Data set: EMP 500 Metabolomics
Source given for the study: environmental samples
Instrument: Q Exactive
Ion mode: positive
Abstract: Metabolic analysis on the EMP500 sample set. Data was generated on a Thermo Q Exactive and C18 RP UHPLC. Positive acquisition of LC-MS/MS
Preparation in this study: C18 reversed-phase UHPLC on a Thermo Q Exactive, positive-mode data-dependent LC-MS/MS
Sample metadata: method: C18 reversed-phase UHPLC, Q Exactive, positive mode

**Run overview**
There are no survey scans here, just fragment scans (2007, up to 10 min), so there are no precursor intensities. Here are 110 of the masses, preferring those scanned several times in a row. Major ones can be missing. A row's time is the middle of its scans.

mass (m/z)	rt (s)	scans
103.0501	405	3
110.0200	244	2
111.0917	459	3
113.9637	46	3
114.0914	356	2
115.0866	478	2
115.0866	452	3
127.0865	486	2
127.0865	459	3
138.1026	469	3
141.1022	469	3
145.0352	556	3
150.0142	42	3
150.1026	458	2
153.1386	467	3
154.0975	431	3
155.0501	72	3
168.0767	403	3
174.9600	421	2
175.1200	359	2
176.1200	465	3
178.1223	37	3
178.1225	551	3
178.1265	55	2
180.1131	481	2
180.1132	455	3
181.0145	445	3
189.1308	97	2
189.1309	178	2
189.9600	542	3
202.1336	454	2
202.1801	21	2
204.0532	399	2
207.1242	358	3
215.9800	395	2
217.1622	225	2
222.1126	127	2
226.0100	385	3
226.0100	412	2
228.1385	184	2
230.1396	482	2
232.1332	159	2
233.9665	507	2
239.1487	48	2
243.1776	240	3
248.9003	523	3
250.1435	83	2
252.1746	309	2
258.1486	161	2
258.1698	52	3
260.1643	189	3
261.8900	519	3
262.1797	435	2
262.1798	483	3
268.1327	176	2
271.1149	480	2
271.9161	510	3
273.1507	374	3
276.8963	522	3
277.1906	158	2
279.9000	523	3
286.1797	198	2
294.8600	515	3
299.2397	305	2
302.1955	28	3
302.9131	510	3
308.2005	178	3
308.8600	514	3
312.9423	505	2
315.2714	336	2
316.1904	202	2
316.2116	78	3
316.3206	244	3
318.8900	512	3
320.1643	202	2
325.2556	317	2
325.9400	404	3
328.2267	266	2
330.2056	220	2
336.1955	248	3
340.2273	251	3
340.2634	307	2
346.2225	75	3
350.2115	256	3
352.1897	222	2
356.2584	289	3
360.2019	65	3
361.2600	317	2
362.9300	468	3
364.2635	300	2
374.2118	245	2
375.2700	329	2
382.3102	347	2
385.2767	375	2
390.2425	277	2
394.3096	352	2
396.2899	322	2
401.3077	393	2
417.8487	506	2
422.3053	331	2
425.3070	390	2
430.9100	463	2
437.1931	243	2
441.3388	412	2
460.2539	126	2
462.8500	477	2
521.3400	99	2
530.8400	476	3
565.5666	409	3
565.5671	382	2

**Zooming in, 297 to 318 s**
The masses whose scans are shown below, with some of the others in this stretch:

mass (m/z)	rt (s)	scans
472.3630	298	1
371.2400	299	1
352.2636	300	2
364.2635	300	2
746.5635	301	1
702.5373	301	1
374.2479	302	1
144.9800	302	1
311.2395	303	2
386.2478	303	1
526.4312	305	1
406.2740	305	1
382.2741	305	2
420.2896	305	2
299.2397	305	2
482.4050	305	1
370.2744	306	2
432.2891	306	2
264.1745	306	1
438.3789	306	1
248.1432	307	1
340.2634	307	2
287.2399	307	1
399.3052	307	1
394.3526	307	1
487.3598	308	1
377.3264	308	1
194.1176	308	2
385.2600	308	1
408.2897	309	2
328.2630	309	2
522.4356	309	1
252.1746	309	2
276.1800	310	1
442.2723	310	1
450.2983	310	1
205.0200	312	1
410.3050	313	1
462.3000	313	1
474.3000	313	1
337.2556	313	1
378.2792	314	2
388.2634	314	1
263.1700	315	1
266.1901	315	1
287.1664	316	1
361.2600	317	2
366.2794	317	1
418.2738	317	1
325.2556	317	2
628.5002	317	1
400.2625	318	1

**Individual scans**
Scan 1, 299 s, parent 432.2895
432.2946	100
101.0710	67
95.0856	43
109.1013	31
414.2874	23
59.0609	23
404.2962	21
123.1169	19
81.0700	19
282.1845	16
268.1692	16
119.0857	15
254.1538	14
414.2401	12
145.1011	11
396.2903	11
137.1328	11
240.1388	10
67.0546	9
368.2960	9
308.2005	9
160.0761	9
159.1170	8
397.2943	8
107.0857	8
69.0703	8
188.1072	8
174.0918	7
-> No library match. Candidate ion formulas, none certain: C21H42N3O4S+ 0.58. If right, neutral C21H41N3O4S, [M+H]+. Assuming C21H42N3O4S+: assigned product ions: 404.2962 C20H42N3O3S+, 308.2005 C13H30N3O3S+, 282.1845 C11H28N3O3S+, 268.1692 C10H26N3O3S+, 254.1538 C9H24N3O3S+, 240.1388 C8H22N3O3S+, 188.1072 C12H14NO+, 174.0918 C11H12NO+, 160.0761 C10H10NO+, 159.1170 C12H15+, 145.1011 C11H13+, 137.1328 C10H17+, 123.1169 C9H15+, 119.0857 C9H11+, 109.1013 C8H13+, 107.0857 C8H11+, 101.0710 C4H9N2O+, 95.0856 C7H11+, 81.0700 C6H9+, 69.0703 C5H9+, 67.0546 C5H7+, 59.0609 C2H7N2+. Neutral losses: CO to 404.2962.

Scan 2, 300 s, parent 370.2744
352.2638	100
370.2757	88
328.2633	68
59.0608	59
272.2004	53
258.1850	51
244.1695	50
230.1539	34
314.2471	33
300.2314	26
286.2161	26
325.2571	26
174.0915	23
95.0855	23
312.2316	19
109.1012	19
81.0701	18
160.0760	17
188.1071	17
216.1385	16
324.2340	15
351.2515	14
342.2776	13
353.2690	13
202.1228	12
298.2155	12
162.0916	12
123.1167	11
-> Tentative composition C24H36NO2+.
Peak assignments: 81.0701 C6H9+; 95.0855 C7H11+; 109.1012 C8H13+; 123.1167 C9H15+; 160.0760 C10H10NO+; 162.0916 C10H12NO+; 174.0915 C11H12NO+; 188.1071 C12H14NO+; 202.1228 C13H16NO+; 216.1385 C14H18NO+; 230.1539 C15H20NO+; 244.1695 C16H22NO+; 258.1850 C17H24NO+; 272.2004 C18H26NO+ loss of C6H10O; 286.2161 C19H28NO+ loss of C5H8O; 298.2155 C20H28NO+ loss of C4H8O; 300.2314 C20H30NO+ loss of C4H6O; 312.2316 C21H30NO+ loss of C3H6O; 314.2471 C21H32NO+ loss of C3H4O; 324.2340 C22H30NO+ loss of C2H6O; 328.2633 C22H34NO+ loss of C2H2O; 352.2638 C24H34NO+ loss of H2O; 370.2757 precursor

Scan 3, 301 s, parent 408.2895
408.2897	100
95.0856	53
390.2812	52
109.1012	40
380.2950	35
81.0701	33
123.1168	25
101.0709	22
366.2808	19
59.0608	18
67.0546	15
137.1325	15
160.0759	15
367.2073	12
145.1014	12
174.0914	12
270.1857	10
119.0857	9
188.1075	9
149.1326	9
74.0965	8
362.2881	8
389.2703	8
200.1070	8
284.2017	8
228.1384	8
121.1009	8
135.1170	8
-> Composition C27H38NO2+; not identified further.
Peak assignments: 67.0546 C5H7+; 74.0965 C4H12N+; 81.0701 C6H9+; 95.0856 C7H11+; 109.1012 C8H13+; 119.0857 C9H11+; 121.1009 C9H13+; 123.1168 C9H15+; 135.1170 C10H15+; 137.1325 C10H17+; 145.1014 C11H13+; 149.1326 C11H17+; 160.0759 C10H10NO+; 174.0914 C11H12NO+; 188.1075 C12H14NO+; 200.1070 C13H14NO+; 228.1384 C15H18NO+; 270.1857 C18H24NO+; 284.2017 C19H26NO+; 366.2808 C25H36NO+ loss of C2H2O; 380.2950 C26H38NO+ loss of CO; 389.2703 C27H35NO+•; 390.2812 C27H36NO+ loss of H2O; 408.2897 precursor

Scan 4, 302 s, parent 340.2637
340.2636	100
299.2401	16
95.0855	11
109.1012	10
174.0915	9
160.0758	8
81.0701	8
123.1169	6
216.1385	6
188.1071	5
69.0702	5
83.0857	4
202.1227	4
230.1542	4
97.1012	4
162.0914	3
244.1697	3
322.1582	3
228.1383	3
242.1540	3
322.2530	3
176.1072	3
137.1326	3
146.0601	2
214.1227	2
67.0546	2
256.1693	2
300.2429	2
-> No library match. No confident formula. Neutral losses: H2O to 322.2530. Fragments with one fitting formula: 137.1326 C10H17+, 123.1169 C9H15+, 109.1012 C8H13+, 97.1012 C7H13+, 95.0855 C7H11+, 83.0857 C6H11+, 81.0701 C6H9+, 69.0702 C5H9+, 67.0546 C5H7+.

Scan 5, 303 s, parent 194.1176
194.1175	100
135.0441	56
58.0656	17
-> C11H16NO2+; most likely C11H16NO2 as [M]+. No structure assigned.
Peak assignments: 58.0656 C3H8N+; 135.0441 C8H7O2+ loss of C3H9N; 194.1175 precursor
Candidates for C11H16NO2 [M]+, with the chance of each: (4-carboxyphenyl)methyl-trimethylazanium, C[N+](C)(C)Cc1ccc(C(=O)O)cc1 (0.57); (3-carboxyphenyl)methyl-trimethylazanium, C[N+](C)(C)Cc1cccc(C(=O)O)c1 (0.06); other (0.37)

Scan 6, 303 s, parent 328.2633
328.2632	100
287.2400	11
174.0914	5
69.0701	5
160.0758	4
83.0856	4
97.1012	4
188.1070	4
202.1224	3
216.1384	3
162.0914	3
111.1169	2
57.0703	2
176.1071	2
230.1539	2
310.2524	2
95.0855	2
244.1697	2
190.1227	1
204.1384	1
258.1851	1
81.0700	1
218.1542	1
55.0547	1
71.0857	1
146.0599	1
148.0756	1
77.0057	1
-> Tentative composition C22H34NO+. A better scan would help confirm this.
Peak assignments: 55.0547 C4H7+; 57.0703 C4H9+; 69.0701 C5H9+; 71.0857 C5H11+; 81.0700 C6H9+; 83.0856 C6H11+; 95.0855 C7H11+; 97.1012 C7H13+; 111.1169 C8H15+; 146.0599 C9H8NO+; 148.0756 C9H10NO+; 160.0758 C10H10NO+; 162.0914 C10H12NO+; 174.0914 C11H12NO+; 176.1071 C11H14NO+; 188.1070 C12H14NO+; 190.1227 C12H16NO+; 202.1224 C13H16NO+; 204.1384 C13H18NO+; 216.1384 C14H18NO+; 218.1542 C14H20NO+; 230.1539 C15H20NO+ loss of C7H14; 244.1697 C16H22NO+ loss of C6H12; 258.1851 C17H24NO+ loss of C5H10; 310.2524 C22H32N+ loss of H2O; 328.2632 precursor

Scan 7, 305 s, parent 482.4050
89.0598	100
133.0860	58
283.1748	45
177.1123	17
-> C25H56NO7+; most likely C25H52O7 as [M+NH4]+. No structure assigned. Likely class: Organooxygen compounds.
Peak assignments: 283.1748 C12H27O7+
Candidates for C25H52O7 [M+NH4]+, with the chance of each: CCCCCCCCCCCCCOCCOCCOCCOCCOCCOCCO (0.27); CCCCCCCCCCCC(C)OCCOCCOCCOCCOCCOCCO (in silico) (0.08); other (0.65)

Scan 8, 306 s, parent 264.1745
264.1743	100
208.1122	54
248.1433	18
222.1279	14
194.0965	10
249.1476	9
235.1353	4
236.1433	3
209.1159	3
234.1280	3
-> C19H22N+; most likely C19H21N as [M+H]+. No structure assigned.
Peak assignments: 194.0965 C14H12N+ loss of C5H10; 208.1122 C15H14N+ loss of C4H8; 222.1279 C16H16N+ loss of C3H6; 234.1280 C17H16N+ loss of C2H6; 236.1433 C17H18N+ loss of C2H4; 248.1433 C18H18N+ loss of CH4; 264.1743 precursor

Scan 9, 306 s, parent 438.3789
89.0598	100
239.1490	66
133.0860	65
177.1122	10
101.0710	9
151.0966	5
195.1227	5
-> C23H52NO6+; most likely C23H48O6 as [M+NH4]+. No structure assigned. Likely class: Organooxygen compounds.
Peak assignments: 151.0966 C6H15O4+; 195.1227 C8H19O5+; 239.1490 C10H23O6+
Candidates for C23H48O6 [M+NH4]+, with the chance of each: 2-[2-[2-[2-(2-tridecoxyethoxy)ethoxy]ethoxy]ethoxy]ethanol, CCCCCCCCCCCCCOCCOCCOCCOCCOCCO (0.22); CCCCCCCCCCCC(C)OCCOCCOCCOCCOCCO (in silico) (0.05); other (0.73)

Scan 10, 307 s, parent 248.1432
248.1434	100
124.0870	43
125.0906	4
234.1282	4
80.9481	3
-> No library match. Candidate ion formulas, none certain: C10H22N3O2S+ 0.13.

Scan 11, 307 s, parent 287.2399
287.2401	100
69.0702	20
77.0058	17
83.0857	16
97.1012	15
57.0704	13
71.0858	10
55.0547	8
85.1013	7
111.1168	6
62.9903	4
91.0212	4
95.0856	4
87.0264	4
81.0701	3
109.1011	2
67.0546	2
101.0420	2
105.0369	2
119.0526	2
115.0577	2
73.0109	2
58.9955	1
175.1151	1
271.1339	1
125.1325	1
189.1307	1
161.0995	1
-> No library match. Candidate ion formulas, none certain: C17H35OS+ 0.39. Fragments with one fitting formula: 125.1325 C9H17+, 111.1168 C8H15+, 97.1012 C7H13+, 85.1013 C6H13+, 83.0857 C6H11+, 81.0701 C6H9+, 71.0858 C5H11+, 69.0702 C5H9+, 67.0546 C5H7+, 57.0704 C4H9+, 55.0547 C4H7+.

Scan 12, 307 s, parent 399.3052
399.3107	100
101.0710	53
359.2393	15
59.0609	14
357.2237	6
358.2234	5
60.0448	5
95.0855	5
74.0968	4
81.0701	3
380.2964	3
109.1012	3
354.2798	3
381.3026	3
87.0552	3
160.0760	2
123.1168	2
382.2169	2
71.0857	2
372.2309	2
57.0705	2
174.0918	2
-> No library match. No confident formula. Fragments with one fitting formula: 109.1012 C8H13+, 101.0710 C4H9N2O+, 95.0855 C7H11+, 87.0552 C3H7N2O+, 81.0701 C6H9+, 74.0968 C4H12N+, 60.0448 C2H6NO+, 59.0609 C2H7N2+.

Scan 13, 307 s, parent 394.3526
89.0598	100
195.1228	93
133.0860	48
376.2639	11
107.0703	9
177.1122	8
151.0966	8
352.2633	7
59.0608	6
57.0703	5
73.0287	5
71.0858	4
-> C21H48NO5+; most likely C21H44O5 as [M+NH4]+. No structure assigned. Likely class: Organooxygen compounds.
Peak assignments: 57.0703 C4H9+; 71.0858 C5H11+; 73.0287 C3H5O2+; 107.0703 C4H11O3+; 151.0966 C6H15O4+; 195.1228 C8H19O5+
Candidates for C21H44O5 [M+NH4]+, with the chance of each: 2-[2-[2-(2-tridecoxyethoxy)ethoxy]ethoxy]ethanol, CCCCCCCCCCCCCOCCOCCOCCOCCO (0.13); 2-[2-[2-(2-tridecan-7-yloxyethoxy)ethoxy]ethoxy]ethanol, CCCCCCC(CCCCCC)OCCOCCOCCOCCO (0.06); CCCCCCCCCCCC(C)OCCOCCOCCOCCO (in silico) (0.04); other (0.77)

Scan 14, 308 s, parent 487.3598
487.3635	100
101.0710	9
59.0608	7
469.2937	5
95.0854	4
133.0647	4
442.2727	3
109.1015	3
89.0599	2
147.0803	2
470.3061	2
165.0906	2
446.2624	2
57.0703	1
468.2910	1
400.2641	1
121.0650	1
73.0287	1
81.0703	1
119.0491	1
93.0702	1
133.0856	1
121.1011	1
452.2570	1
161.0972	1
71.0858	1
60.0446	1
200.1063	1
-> Appears at about the same time as scan 7, and together they fit one molecule, C25H52O7, as [M+NH4]+ there and [M+Na]+ here. The ion is then C25H52NaO7+.

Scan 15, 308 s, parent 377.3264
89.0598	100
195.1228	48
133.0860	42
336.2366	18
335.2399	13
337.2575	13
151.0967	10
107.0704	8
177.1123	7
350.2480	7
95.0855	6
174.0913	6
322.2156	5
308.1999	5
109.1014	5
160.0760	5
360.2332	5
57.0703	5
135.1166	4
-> Elutes with scan 13, and together they fit one molecule, C21H44O5, as [M+NH4]+ there and [M+H]+ here. So this ion is probably C21H45O5+.
Peak assignments: 57.0703 C4H9+; 95.0855 C7H11+; 107.0704 C4H11O3+; 109.1014 C8H13+; 135.1166 C10H15+; 151.0967 C6H15O4+; 195.1228 C8H19O5+
Candidates for C21H44O5 [M+H]+, with the chance of each: 2-[2-[2-(2-tridecoxyethoxy)ethoxy]ethoxy]ethanol, CCCCCCCCCCCCCOCCOCCOCCOCCO (0.51); other (0.49)

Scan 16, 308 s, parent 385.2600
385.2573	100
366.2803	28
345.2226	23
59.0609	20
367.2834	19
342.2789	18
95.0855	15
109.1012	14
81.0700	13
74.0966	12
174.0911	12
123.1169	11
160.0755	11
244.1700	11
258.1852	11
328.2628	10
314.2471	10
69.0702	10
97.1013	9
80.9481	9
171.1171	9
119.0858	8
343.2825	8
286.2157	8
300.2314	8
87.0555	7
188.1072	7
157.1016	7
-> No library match. No confident formula. Fragments with one fitting formula: 171.1171 C13H15+, 157.1016 C12H13+, 123.1169 C9H15+, 119.0858 C9H11+, 109.1012 C8H13+, 97.1013 C7H13+, 95.0855 C7H11+, 87.0555 C3H7N2O+, 81.0700 C6H9+, 74.0966 C4H12N+, 69.0702 C5H9+, 59.0609 C2H7N2+.

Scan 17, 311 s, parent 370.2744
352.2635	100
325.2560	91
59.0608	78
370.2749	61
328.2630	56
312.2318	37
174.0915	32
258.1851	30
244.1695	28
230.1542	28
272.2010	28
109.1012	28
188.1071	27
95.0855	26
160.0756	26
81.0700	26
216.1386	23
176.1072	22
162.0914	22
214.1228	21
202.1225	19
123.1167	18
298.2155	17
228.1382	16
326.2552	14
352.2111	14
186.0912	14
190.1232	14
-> Tentative composition C24H36NO2+.
Peak assignments: 81.0700 C6H9+; 95.0855 C7H11+; 109.1012 C8H13+; 123.1167 C9H15+; 160.0756 C10H10NO+; 162.0914 C10H12NO+; 174.0915 C11H12NO+; 176.1072 C11H14NO+; 186.0912 C12H12NO+; 188.1071 C12H14NO+; 190.1232 C12H16NO+; 202.1225 C13H16NO+; 214.1228 C14H16NO+; 216.1386 C14H18NO+; 228.1382 C15H18NO+; 230.1542 C15H20NO+; 244.1695 C16H22NO+; 258.1851 C17H24NO+; 272.2010 C18H26NO+ loss of C6H10O; 298.2155 C20H28NO+ loss of C4H8O; 312.2318 C21H30NO+ loss of C3H6O; 328.2630 C22H34NO+ loss of C2H2O; 352.2635 C24H34NO+ loss of H2O; 370.2749 precursor

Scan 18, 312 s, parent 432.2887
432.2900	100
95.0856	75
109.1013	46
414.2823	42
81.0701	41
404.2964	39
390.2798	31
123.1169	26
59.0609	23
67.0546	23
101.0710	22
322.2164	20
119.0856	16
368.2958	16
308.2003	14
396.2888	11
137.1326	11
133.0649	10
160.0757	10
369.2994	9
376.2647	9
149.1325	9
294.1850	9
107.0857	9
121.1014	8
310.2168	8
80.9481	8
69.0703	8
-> Tentative composition C27H39NNaO2+. Another ion of the same compound would help confirm this.
Peak assignments: 67.0546 C5H7+; 69.0703 C5H9+; 81.0701 C6H9+; 95.0856 C7H11+; 107.0857 C8H11+; 109.1013 C8H13+; 119.0856 C9H11+; 121.1014 C9H13+; 123.1169 C9H15+; 133.0649 C9H9O+; 137.1326 C10H17+; 149.1325 C11H17+; 160.0757 C10H10NO+; 294.1850 C20H24NO+; 308.2003 C21H26NO+; 310.2168 C21H28NO+; 322.2164 C22H28NO+; 368.2958 C25H38NO+ loss of C2HNaO; 376.2647 C26H34NO+; 390.2798 C27H36NO+; 432.2900 precursor

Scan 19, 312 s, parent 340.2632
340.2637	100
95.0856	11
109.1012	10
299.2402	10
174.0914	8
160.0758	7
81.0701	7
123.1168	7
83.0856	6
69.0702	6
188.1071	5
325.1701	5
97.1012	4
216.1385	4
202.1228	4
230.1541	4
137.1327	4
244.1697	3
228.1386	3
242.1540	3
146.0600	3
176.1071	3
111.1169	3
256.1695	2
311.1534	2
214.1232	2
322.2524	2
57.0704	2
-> Tentative composition C23H34NO+. Another ion of the same compound would help confirm this.
Peak assignments: 57.0704 C4H9+; 69.0702 C5H9+; 81.0701 C6H9+; 83.0856 C6H11+; 95.0856 C7H11+; 97.1012 C7H13+; 109.1012 C8H13+; 111.1169 C8H15+; 123.1168 C9H15+; 137.1327 C10H17+; 146.0600 C9H8NO+; 160.0758 C10H10NO+; 174.0914 C11H12NO+; 176.1071 C11H14NO+; 188.1071 C12H14NO+; 202.1228 C13H16NO+; 214.1232 C14H16NO+; 216.1385 C14H18NO+; 228.1386 C15H18NO+; 230.1541 C15H20NO+; 242.1540 C16H20NO+ loss of C7H14; 244.1697 C16H22NO+ loss of C7H12; 256.1695 C17H22NO+ loss of C6H12; 322.2524 C23H32N+ loss of H2O; 340.2637 precursor

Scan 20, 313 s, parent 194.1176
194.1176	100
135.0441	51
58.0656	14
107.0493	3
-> C11H16NO2+; most likely C11H16NO2 as [M]+. No structure assigned.
Peak assignments: 58.0656 C3H8N+; 107.0493 C7H7O+ loss of C4H9NO; 135.0441 C8H7O2+ loss of C3H9N; 194.1176 precursor
Candidates for C11H16NO2 [M]+, with the chance of each: (4-carboxyphenyl)methyl-trimethylazanium, C[N+](C)(C)Cc1ccc(C(=O)O)cc1 (0.57); (3-carboxyphenyl)methyl-trimethylazanium, C[N+](C)(C)Cc1cccc(C(=O)O)c1 (0.06); other (0.37)

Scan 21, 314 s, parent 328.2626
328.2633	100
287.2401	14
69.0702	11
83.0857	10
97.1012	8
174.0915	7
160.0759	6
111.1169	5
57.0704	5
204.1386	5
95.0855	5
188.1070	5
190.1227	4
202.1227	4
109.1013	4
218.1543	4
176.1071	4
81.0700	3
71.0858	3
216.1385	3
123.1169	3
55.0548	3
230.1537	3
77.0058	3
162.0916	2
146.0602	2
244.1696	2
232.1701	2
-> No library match. No confident formula. Fragments with one fitting formula: 123.1169 C9H15+, 111.1169 C8H15+, 109.1013 C8H13+, 97.1012 C7H13+, 95.0855 C7H11+, 83.0857 C6H11+, 81.0700 C6H9+, 71.0858 C5H11+, 69.0702 C5H9+, 57.0704 C4H9+, 55.0548 C4H7+.

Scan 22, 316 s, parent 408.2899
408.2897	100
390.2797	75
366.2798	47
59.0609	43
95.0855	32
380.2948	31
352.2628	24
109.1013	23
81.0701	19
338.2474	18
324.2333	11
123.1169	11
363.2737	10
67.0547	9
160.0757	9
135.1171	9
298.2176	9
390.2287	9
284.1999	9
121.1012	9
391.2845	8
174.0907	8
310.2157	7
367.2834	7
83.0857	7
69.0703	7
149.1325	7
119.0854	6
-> Composition C27H38NO2+; not identified further.
Peak assignments: 67.0547 C5H7+; 69.0703 C5H9+; 81.0701 C6H9+; 83.0857 C6H11+; 95.0855 C7H11+; 109.1013 C8H13+; 119.0854 C9H11+; 121.1012 C9H13+; 123.1169 C9H15+; 135.1171 C10H15+; 149.1325 C11H17+; 160.0757 C10H10NO+; 174.0907 C11H12NO+; 284.1999 C19H26NO+; 298.2176 C20H28NO+; 310.2157 C21H28NO+ loss of C6H10O; 324.2333 C22H30NO+ loss of C5H8O; 338.2474 C23H32NO+ loss of C4H6O; 352.2628 C24H34NO+ loss of C3H4O; 366.2798 C25H36NO+ loss of C2H2O; 380.2948 C26H38NO+ loss of CO; 390.2797 C27H36NO+ loss of H2O; 408.2897 precursor

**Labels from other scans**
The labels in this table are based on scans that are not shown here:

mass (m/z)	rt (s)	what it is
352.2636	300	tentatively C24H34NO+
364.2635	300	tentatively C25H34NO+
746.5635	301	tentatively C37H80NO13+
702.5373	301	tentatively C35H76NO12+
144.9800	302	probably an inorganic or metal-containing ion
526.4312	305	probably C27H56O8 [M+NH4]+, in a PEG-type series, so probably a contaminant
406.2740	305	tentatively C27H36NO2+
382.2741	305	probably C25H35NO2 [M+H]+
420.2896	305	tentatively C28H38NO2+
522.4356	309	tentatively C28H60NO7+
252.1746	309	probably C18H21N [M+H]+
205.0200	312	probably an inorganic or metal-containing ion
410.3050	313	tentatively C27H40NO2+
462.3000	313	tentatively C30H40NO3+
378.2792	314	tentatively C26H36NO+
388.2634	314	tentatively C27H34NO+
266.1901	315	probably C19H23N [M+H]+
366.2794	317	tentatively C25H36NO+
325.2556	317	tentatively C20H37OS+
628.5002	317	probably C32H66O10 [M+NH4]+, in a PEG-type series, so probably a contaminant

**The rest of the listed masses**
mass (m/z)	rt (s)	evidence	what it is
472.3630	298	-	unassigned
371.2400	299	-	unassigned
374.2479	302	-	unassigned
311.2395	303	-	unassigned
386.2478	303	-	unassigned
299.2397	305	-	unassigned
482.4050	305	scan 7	probably C25H52O7 [M+NH4]+, in a PEG-type series, so probably a contaminant
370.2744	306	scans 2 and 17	tentatively C24H36NO2+
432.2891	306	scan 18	tentatively C27H39NNaO2+
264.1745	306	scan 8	probably C19H21N [M+H]+
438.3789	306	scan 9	probably C23H48O6 [M+NH4]+, in a PEG-type series, so probably a contaminant
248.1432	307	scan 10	unassigned
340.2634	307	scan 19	tentatively C23H34NO+
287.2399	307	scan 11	unassigned
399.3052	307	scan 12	unassigned
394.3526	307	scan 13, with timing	probably [M+NH4]+ of the molecule that gives 377.3264 (C21H44O5)
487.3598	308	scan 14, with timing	probably [M+Na]+ of the molecule that gives 482.4050 (C25H52O7), in a PEG-type series, so probably a contaminant
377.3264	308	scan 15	probably C21H44O5 [M+H]+
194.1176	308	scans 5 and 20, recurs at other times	probably C11H16NO2 [M]+ (perhaps background, or a peak's tail)
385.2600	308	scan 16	unassigned
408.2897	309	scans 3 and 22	C27H38NO2+
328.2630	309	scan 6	tentatively C22H34NO+
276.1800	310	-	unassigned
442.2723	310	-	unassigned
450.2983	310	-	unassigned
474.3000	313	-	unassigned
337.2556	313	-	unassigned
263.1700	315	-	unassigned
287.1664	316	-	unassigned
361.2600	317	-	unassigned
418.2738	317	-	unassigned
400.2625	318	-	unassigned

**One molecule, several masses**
- At 305 s, 2 masses probably come from one molecule, C25H52O7, in a PEG-type series, so probably a contaminant: 482.4050 [M+NH4]+ and 487.3598 [M+Na]+.
- At 308 s, 2 masses probably come from one molecule, C21H44O5: 377.3264 [M+H]+ and 394.3526 [M+NH4]+.